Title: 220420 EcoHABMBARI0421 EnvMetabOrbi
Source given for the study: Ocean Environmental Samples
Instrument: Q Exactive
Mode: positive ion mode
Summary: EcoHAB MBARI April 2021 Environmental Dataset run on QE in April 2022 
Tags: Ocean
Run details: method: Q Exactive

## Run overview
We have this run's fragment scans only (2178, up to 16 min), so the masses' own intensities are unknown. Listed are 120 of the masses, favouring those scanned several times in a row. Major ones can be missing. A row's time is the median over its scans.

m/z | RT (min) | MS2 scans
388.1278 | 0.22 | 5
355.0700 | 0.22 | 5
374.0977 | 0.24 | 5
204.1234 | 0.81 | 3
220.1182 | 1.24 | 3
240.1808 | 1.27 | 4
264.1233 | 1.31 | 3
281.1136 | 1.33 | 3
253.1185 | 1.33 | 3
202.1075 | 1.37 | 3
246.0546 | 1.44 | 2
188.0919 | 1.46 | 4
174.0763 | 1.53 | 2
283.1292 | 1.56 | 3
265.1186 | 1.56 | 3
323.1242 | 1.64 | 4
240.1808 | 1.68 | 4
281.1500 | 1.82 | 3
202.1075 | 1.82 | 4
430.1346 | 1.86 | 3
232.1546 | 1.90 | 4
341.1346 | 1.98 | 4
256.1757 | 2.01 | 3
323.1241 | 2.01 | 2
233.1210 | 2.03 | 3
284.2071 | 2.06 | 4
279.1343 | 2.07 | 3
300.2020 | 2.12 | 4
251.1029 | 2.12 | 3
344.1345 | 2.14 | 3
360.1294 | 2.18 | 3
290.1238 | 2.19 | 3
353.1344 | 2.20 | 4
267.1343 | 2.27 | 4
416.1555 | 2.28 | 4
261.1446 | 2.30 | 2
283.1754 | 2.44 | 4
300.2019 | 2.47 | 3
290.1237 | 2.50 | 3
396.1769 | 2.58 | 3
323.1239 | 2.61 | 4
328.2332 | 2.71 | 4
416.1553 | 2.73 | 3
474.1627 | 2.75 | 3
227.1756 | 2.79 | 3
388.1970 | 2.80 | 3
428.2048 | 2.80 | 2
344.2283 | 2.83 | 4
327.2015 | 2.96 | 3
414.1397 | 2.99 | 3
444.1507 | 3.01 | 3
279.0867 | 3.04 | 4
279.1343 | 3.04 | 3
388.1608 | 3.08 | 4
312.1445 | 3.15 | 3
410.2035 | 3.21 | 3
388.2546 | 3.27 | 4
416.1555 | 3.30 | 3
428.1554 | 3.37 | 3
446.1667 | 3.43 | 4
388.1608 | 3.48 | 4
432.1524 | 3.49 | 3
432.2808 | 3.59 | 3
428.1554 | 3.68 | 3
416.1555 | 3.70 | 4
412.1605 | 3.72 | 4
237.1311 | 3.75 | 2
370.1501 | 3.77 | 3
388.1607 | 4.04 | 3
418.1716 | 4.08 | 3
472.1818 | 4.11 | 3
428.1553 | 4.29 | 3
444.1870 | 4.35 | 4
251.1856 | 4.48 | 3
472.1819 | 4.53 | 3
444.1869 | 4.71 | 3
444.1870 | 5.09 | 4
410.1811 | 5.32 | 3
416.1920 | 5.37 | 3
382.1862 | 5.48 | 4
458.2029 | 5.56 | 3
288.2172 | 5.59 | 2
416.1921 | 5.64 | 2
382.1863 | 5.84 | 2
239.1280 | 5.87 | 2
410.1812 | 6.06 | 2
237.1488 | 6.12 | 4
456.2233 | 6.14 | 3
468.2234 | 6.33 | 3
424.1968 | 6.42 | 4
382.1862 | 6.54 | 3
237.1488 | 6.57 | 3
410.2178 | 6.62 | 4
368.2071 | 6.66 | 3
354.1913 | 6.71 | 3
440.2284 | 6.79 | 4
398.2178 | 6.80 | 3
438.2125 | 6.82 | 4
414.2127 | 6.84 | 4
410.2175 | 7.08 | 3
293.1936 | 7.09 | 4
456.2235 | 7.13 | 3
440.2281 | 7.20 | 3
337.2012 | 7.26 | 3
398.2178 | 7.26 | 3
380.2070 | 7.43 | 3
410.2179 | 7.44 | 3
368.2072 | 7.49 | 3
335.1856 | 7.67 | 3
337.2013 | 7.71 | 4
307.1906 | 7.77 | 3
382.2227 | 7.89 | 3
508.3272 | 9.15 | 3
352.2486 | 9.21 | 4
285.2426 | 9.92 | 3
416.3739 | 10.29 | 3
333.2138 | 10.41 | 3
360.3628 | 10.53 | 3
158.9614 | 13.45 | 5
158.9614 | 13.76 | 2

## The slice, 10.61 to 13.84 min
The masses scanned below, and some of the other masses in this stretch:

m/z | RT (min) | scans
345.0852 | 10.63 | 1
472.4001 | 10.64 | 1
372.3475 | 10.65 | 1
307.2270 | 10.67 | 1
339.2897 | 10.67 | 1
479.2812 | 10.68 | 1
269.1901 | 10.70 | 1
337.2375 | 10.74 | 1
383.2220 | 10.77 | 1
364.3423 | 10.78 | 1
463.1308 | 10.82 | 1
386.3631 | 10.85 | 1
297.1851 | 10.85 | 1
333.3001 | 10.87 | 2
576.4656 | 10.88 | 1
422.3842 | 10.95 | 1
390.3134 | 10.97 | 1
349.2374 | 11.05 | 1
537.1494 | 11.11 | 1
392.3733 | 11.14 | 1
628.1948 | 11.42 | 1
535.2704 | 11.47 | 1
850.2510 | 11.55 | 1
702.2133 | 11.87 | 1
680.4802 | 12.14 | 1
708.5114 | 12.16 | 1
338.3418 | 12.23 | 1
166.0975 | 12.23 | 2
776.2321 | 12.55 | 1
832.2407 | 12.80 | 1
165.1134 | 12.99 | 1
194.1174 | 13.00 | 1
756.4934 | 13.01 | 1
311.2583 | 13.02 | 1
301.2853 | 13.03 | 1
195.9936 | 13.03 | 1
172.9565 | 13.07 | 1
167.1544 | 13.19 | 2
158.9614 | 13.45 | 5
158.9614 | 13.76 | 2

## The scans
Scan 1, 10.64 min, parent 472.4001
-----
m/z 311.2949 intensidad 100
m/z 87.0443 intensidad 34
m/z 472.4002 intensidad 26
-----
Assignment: Best ion formula, uncertain: C27H54NO5+. (p = 0.55).
Peak formulas, by exact mass:
  472.4002: precursor
  311.2949: C20H39O2+
  87.0443: C4H7O2+

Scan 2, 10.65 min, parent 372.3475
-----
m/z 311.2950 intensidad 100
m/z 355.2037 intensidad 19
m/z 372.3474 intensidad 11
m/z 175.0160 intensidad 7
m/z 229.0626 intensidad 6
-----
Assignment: Ion formula C22H46NO3+; adduct and structure open. (p = 0.95).
Peak formulas, by exact mass:
  372.3474: precursor
  311.2950: C20H39O2+ (C2H7NO lost)

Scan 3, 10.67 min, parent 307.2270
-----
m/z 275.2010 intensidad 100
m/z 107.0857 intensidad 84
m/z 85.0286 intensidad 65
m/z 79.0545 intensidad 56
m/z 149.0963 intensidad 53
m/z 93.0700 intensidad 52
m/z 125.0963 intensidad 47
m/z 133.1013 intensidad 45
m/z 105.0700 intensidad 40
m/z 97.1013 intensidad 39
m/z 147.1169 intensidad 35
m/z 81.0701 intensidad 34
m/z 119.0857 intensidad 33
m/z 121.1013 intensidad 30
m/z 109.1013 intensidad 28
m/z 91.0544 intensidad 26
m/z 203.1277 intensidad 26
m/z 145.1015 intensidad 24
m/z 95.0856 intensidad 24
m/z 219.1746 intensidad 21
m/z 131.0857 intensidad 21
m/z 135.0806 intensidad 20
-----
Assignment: Level 3: related to FA 18:4;O, with +CH2 (+14.0157 Da). So [M+H]+ of C19H30O3. The formula is firmer than the structure.
Peak formulas, by exact mass:
  275.2010: C18H27O2+ (CH4O lost)
  149.0963: C10H13O+
  147.1169: C11H15+
  145.1015: C11H13+
  135.0806: C9H11O+
  133.1013: C10H13+
  131.0857: C10H11+
  125.0963: C8H13O+
  121.1013: C9H13+
  119.0857: C9H11+
  109.1013: C8H13+
  107.0857: C8H11+
  105.0700: C8H9+
  97.1013: C7H13+
  95.0856: C7H11+
  93.0700: C7H9+
  91.0544: C7H7+
  81.0701: C6H9+
  79.0545: C6H7+

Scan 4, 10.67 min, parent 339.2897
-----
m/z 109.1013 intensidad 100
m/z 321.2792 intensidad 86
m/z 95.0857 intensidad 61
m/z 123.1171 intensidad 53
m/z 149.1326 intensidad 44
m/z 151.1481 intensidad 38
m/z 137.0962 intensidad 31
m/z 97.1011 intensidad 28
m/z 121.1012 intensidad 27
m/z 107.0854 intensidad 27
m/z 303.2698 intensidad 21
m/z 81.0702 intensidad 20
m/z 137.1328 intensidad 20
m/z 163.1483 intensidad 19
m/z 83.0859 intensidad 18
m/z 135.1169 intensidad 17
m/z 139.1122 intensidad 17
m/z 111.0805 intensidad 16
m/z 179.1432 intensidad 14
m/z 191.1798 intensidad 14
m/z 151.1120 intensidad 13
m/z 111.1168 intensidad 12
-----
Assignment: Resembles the [M+H]+ spectrum of FA 18:2 (m/z 281.2475); the precursor differs by +C3H6O. Ion C21H39O3+, neutral C21H38O3. Treat the relationship as a lead only.
Peak formulas, by exact mass:
  321.2792: C21H37O2+ (H2O lost)
  179.1432: C12H19O+
  163.1483: C12H19+
  151.1481: C11H19+
  151.1120: C10H15O+
  149.1326: C11H17+
  139.1122: C9H15O+
  137.1328: C10H17+
  137.0962: C9H13O+
  135.1169: C10H15+
  123.1171: C9H15+
  121.1012: C9H13+
  111.1168: C8H15+
  111.0805: C7H11O+
  109.1013: C8H13+
  107.0854: C8H11+
  97.1011: C7H13+
  95.0857: C7H11+
  83.0859: C6H11+
  81.0702: C6H9+

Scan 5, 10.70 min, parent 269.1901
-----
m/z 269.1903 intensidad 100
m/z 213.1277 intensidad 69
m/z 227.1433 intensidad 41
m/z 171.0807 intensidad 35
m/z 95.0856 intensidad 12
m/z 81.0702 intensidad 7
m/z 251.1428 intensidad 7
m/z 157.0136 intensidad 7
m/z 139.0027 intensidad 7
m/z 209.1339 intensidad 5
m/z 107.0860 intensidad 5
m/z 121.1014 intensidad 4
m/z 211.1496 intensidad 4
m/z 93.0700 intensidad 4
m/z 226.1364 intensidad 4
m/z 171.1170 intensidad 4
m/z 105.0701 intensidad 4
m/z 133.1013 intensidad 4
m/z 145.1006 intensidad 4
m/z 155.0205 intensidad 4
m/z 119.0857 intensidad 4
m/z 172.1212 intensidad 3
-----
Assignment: Ion formula C19H25O+; adduct and structure open. (p = 1.00).
Peak formulas, by exact mass:
  269.1903: precursor
  227.1433: C16H19O+ (C3H6 lost)
  213.1277: C15H17O+ (C4H8 lost)
  171.1170: C13H15+ (C6H10O lost)
  171.0807: C12H11O+ (C7H14 lost)
  145.1006: C11H13+
  133.1013: C10H13+
  121.1014: C9H13+
  119.0857: C9H11+
  107.0860: C8H11+
  105.0701: C8H9+
  95.0856: C7H11+
  93.0700: C7H9+
  81.0702: C6H9+

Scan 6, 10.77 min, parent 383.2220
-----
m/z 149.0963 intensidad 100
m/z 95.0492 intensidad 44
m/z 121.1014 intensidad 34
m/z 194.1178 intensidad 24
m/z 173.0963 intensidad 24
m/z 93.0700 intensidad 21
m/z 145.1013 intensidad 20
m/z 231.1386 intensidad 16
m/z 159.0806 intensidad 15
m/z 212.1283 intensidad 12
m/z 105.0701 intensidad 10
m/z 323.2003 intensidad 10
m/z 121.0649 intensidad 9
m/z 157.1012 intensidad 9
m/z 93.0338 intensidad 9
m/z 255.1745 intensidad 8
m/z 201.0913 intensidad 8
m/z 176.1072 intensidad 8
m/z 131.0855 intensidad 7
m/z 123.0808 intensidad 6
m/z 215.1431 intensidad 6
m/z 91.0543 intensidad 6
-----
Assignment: Ion formula C24H31O4+; adduct and structure open. (p = 0.94).
Peak formulas, by exact mass:
  323.2003: C22H27O2+ (C2H4O2 lost)
  255.1745: C18H23O+
  231.1386: C15H19O2+
  215.1431: C15H19O+
  201.0913: C13H13O2+
  173.0963: C12H13O+
  159.0806: C11H11O+
  157.1012: C12H13+
  149.0963: C10H13O+
  145.1013: C11H13+
  131.0855: C10H11+
  123.0808: C8H11O+
  121.1014: C9H13+
  121.0649: C8H9O+
  105.0701: C8H9+
  95.0492: C6H7O+
  93.0700: C7H9+
  93.0338: C6H5O+
  91.0543: C7H7+

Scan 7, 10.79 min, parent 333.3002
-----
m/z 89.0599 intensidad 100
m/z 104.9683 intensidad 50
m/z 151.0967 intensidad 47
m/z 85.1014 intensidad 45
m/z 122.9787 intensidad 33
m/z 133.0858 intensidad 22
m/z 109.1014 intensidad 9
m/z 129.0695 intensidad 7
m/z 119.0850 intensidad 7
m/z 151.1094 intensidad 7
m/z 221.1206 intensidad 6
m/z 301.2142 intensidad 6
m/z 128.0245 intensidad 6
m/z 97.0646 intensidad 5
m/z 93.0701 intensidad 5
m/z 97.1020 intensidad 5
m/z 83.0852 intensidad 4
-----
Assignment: Likely formula C19H40O4 ([M+H]+, ion C19H41O4+). (p = 0.98). Likely class: Organooxygen compounds.
Peak formulas, by exact mass:
  151.0967: C6H15O4+
  119.0850: C9H11+
  109.1014: C8H13+
  97.1020: C7H13+
  97.0646: C6H9O+
  93.0701: C7H9+
  85.1014: C6H13+
  83.0852: C6H11+
Chance of each structure for C19H40O4 [M+H]+:
  2-[2-(2-tridecoxyethoxy)ethoxy]ethanol, CCCCCCCCCCCCCOCCOCCOCCO: 0.46
  none of these: 0.54

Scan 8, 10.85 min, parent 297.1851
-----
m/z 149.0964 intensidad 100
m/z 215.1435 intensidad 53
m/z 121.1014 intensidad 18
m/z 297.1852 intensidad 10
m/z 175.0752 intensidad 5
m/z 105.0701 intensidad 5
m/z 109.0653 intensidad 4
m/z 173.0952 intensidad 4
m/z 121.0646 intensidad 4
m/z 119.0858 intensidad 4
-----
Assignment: Ion formula C20H25O2+; adduct and structure open. (p = 1.00).
Peak formulas, by exact mass:
  297.1852: precursor
  215.1435: C15H19O+ (C5H6O lost)
  175.0752: C11H11O2+
  149.0964: C10H13O+
  121.1014: C9H13+
  121.0646: C8H9O+
  119.0858: C9H11+
  109.0653: C7H9O+
  105.0701: C8H9+

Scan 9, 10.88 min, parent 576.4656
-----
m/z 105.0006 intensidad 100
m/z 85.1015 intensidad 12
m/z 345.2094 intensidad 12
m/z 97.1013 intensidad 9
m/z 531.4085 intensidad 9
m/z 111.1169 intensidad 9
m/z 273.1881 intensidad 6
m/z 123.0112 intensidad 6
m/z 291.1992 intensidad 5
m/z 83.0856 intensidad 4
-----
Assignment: Likely formula C32H62O5S ([M+NH4]+, ion C32H66NO5S+). (p = 0.95). Likely class: Carboxylic acids and derivatives.
Peak formulas, by exact mass:
  531.4085: C30H59O5S+ (C2H7N lost)
  291.1992: C15H31O3S+
  273.1881: C15H29O2S+
  123.0112: C3H7O3S+
  111.1169: C8H15+
  105.0006: C3H5O2S+
  97.1013: C7H13+
  85.1015: C6H13+
  83.0856: C6H11+

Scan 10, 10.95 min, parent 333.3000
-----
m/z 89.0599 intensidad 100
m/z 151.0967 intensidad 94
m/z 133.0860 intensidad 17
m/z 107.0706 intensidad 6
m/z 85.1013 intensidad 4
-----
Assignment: [M+H]+ of C19H40O4; a weak lead is 2-[2-(2-tridecoxyethoxy)ethoxy]ethanol, CCCCCCCCCCCCCOCCOCCOCCO or something close to it. (p = 0.70). Likely class: Organooxygen compounds.
Peak formulas, by exact mass:
  151.0967: C6H15O4+
  107.0706: C4H11O3+
  85.1013: C6H13+

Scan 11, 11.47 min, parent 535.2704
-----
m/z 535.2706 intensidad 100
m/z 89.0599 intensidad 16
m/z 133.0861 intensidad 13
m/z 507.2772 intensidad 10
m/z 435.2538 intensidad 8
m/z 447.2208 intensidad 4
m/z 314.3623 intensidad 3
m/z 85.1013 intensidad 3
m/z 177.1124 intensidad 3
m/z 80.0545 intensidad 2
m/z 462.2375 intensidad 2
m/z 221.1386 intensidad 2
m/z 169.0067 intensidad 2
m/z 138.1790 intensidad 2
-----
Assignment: Fragments with one fitting formula: 133.0861 C6H13O3+, 89.0599 C4H9O2+, 85.1013 C6H13+. Ranked ion formulas (unconfirmed): C27H44NaO7S+ 0.37.

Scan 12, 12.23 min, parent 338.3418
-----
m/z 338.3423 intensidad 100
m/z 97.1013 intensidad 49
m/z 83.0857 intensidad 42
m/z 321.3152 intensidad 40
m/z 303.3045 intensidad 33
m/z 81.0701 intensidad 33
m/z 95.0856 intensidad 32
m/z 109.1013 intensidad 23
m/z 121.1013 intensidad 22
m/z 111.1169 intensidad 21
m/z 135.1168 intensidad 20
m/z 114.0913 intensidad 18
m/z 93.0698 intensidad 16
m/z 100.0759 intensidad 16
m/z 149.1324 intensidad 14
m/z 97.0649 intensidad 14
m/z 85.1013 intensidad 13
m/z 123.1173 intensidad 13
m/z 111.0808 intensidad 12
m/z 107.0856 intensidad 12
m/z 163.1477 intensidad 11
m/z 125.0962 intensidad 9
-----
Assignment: Likely formula C22H43NO ([M+H]+, ion C22H44NO+). (p = 0.97). Likely class: Fatty Acyls.
Peak formulas, by exact mass:
  338.3423: precursor
  321.3152: C22H41O+ (NH3 lost)
  303.3045: C22H39+ (H2O + NH3 lost)
  163.1477: C12H19+
  149.1324: C11H17+
  135.1168: C10H15+
  125.0962: C8H13O+
  123.1173: C9H15+
  121.1013: C9H13+
  114.0913: C6H12NO+
  111.1169: C8H15+
  111.0808: C7H11O+
  109.1013: C8H13+
  107.0856: C8H11+
  100.0759: C5H10NO+
  97.1013: C7H13+
  97.0649: C6H9O+
  95.0856: C7H11+
  93.0698: C7H9+
  85.1013: C6H13+
  83.0857: C6H11+
  81.0701: C6H9+

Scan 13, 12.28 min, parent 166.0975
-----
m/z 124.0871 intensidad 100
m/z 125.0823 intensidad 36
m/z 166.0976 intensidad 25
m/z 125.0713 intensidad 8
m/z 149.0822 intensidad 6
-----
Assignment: Likely formula C8H11N3O ([M+H]+, ion C8H12N3O+). (p = 0.88).
Peak formulas, by exact mass:
  166.0976: precursor
  125.0713: C6H9N2O+ (C2H3N lost)
  124.0871: C6H10N3+ (C2H2O lost)
Chance of each structure for C8H11N3O [M+H]+:
  N-(2,5-dimethylpyrimidin-4-yl)acetamide, CC(=O)Nc1nc(C)ncc1C (in silico): 0.09
  CC(=O)Nc1cnc(C)nc1C (in silico): 0.04
  CC(=O)Nc1nc(C)cnc1C (in silico): 0.04
  none of these: 0.83

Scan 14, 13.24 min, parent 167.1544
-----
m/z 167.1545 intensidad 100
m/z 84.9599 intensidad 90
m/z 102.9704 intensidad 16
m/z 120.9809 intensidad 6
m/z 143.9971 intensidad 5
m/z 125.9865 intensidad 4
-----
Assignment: Best ion formula, uncertain: C10H19N2+. The call may need more than this one scan. Much of the strong signal is not assigned to this ion.

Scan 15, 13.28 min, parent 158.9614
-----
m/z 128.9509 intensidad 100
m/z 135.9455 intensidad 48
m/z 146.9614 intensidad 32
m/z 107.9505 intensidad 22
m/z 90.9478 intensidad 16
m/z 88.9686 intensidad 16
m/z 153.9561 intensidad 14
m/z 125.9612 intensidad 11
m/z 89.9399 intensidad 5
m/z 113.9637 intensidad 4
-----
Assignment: Reads as salt cluster ion. (p = 0.80)

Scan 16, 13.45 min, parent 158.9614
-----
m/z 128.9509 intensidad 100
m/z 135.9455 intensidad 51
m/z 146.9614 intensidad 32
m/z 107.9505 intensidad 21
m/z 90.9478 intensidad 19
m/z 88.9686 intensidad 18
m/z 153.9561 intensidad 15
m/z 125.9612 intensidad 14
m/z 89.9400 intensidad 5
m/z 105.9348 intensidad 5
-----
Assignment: Reads as salt cluster ion. (p = 0.80)

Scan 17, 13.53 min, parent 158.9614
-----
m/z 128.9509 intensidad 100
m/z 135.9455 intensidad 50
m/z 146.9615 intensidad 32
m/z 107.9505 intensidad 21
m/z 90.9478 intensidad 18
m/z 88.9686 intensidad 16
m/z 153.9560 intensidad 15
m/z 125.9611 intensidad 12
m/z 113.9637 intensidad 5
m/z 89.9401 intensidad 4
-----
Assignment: Reads as salt cluster ion. (p = 0.80)

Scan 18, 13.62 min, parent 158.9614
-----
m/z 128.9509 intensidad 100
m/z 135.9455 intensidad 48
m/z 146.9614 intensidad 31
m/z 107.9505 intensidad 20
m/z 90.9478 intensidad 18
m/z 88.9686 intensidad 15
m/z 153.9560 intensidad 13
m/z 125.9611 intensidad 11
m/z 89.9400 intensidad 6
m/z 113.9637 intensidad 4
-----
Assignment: Reads as salt cluster ion. (p = 0.80)

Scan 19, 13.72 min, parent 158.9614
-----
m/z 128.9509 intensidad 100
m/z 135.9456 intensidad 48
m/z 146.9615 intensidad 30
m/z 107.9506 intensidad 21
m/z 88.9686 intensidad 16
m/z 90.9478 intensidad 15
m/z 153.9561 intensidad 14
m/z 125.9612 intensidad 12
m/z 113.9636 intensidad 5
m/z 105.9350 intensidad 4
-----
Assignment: Reads as salt cluster ion. (p = 0.80)

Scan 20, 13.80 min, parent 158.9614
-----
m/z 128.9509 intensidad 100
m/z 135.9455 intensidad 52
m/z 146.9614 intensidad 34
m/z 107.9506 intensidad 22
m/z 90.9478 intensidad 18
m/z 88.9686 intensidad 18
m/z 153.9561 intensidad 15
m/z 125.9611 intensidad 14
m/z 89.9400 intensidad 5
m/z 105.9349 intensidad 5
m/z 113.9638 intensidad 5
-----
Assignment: Reads as salt cluster ion. (p = 0.80)

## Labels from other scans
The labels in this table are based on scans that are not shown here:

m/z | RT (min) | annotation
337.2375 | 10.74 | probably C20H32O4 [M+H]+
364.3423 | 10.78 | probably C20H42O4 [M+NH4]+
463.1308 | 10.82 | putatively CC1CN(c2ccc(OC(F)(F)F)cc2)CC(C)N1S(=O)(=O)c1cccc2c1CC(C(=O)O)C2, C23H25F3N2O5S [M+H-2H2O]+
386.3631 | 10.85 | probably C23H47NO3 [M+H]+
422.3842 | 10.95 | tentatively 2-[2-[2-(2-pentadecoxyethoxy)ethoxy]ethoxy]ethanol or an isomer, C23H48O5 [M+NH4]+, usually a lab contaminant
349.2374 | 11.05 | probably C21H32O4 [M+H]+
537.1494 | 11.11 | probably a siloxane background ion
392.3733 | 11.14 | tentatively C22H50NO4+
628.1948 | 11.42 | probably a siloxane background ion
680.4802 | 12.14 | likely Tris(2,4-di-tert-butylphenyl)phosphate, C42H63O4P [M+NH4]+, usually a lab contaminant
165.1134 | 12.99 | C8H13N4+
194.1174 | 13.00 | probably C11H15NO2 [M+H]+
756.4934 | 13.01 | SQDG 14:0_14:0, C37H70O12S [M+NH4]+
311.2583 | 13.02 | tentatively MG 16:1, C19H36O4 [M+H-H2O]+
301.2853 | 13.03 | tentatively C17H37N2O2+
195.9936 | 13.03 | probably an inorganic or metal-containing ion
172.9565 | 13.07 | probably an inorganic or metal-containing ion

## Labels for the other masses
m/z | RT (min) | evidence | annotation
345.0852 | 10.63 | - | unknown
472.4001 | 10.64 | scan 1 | tentatively C27H54NO5+
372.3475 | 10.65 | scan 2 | C22H46NO3+
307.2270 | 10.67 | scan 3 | probably C19H30O3 [M+H]+
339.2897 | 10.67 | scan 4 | probably C21H38O3 [M+H]+
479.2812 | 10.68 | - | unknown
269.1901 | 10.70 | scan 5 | C19H25O+
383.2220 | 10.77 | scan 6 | C24H31O4+
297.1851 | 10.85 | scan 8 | C20H25O2+
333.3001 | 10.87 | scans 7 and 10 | tentatively 2-[2-(2-tridecoxyethoxy)ethoxy]ethanol or an isomer, C19H40O4 [M+H]+, usually a lab contaminant
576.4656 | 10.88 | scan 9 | probably C32H62O5S [M+NH4]+
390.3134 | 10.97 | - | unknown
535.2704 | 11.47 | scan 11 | unknown
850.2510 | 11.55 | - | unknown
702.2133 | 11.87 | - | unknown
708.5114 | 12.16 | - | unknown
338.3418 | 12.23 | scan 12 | probably C22H43NO [M+H]+
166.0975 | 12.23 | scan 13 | probably C8H11N3O [M+H]+
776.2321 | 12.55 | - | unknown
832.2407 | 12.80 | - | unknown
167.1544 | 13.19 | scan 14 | tentatively C10H19N2+ (the spectrum may be mixed)
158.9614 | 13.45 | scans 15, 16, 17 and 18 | probably a salt cluster ion
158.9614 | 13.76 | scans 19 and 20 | probably a salt cluster ion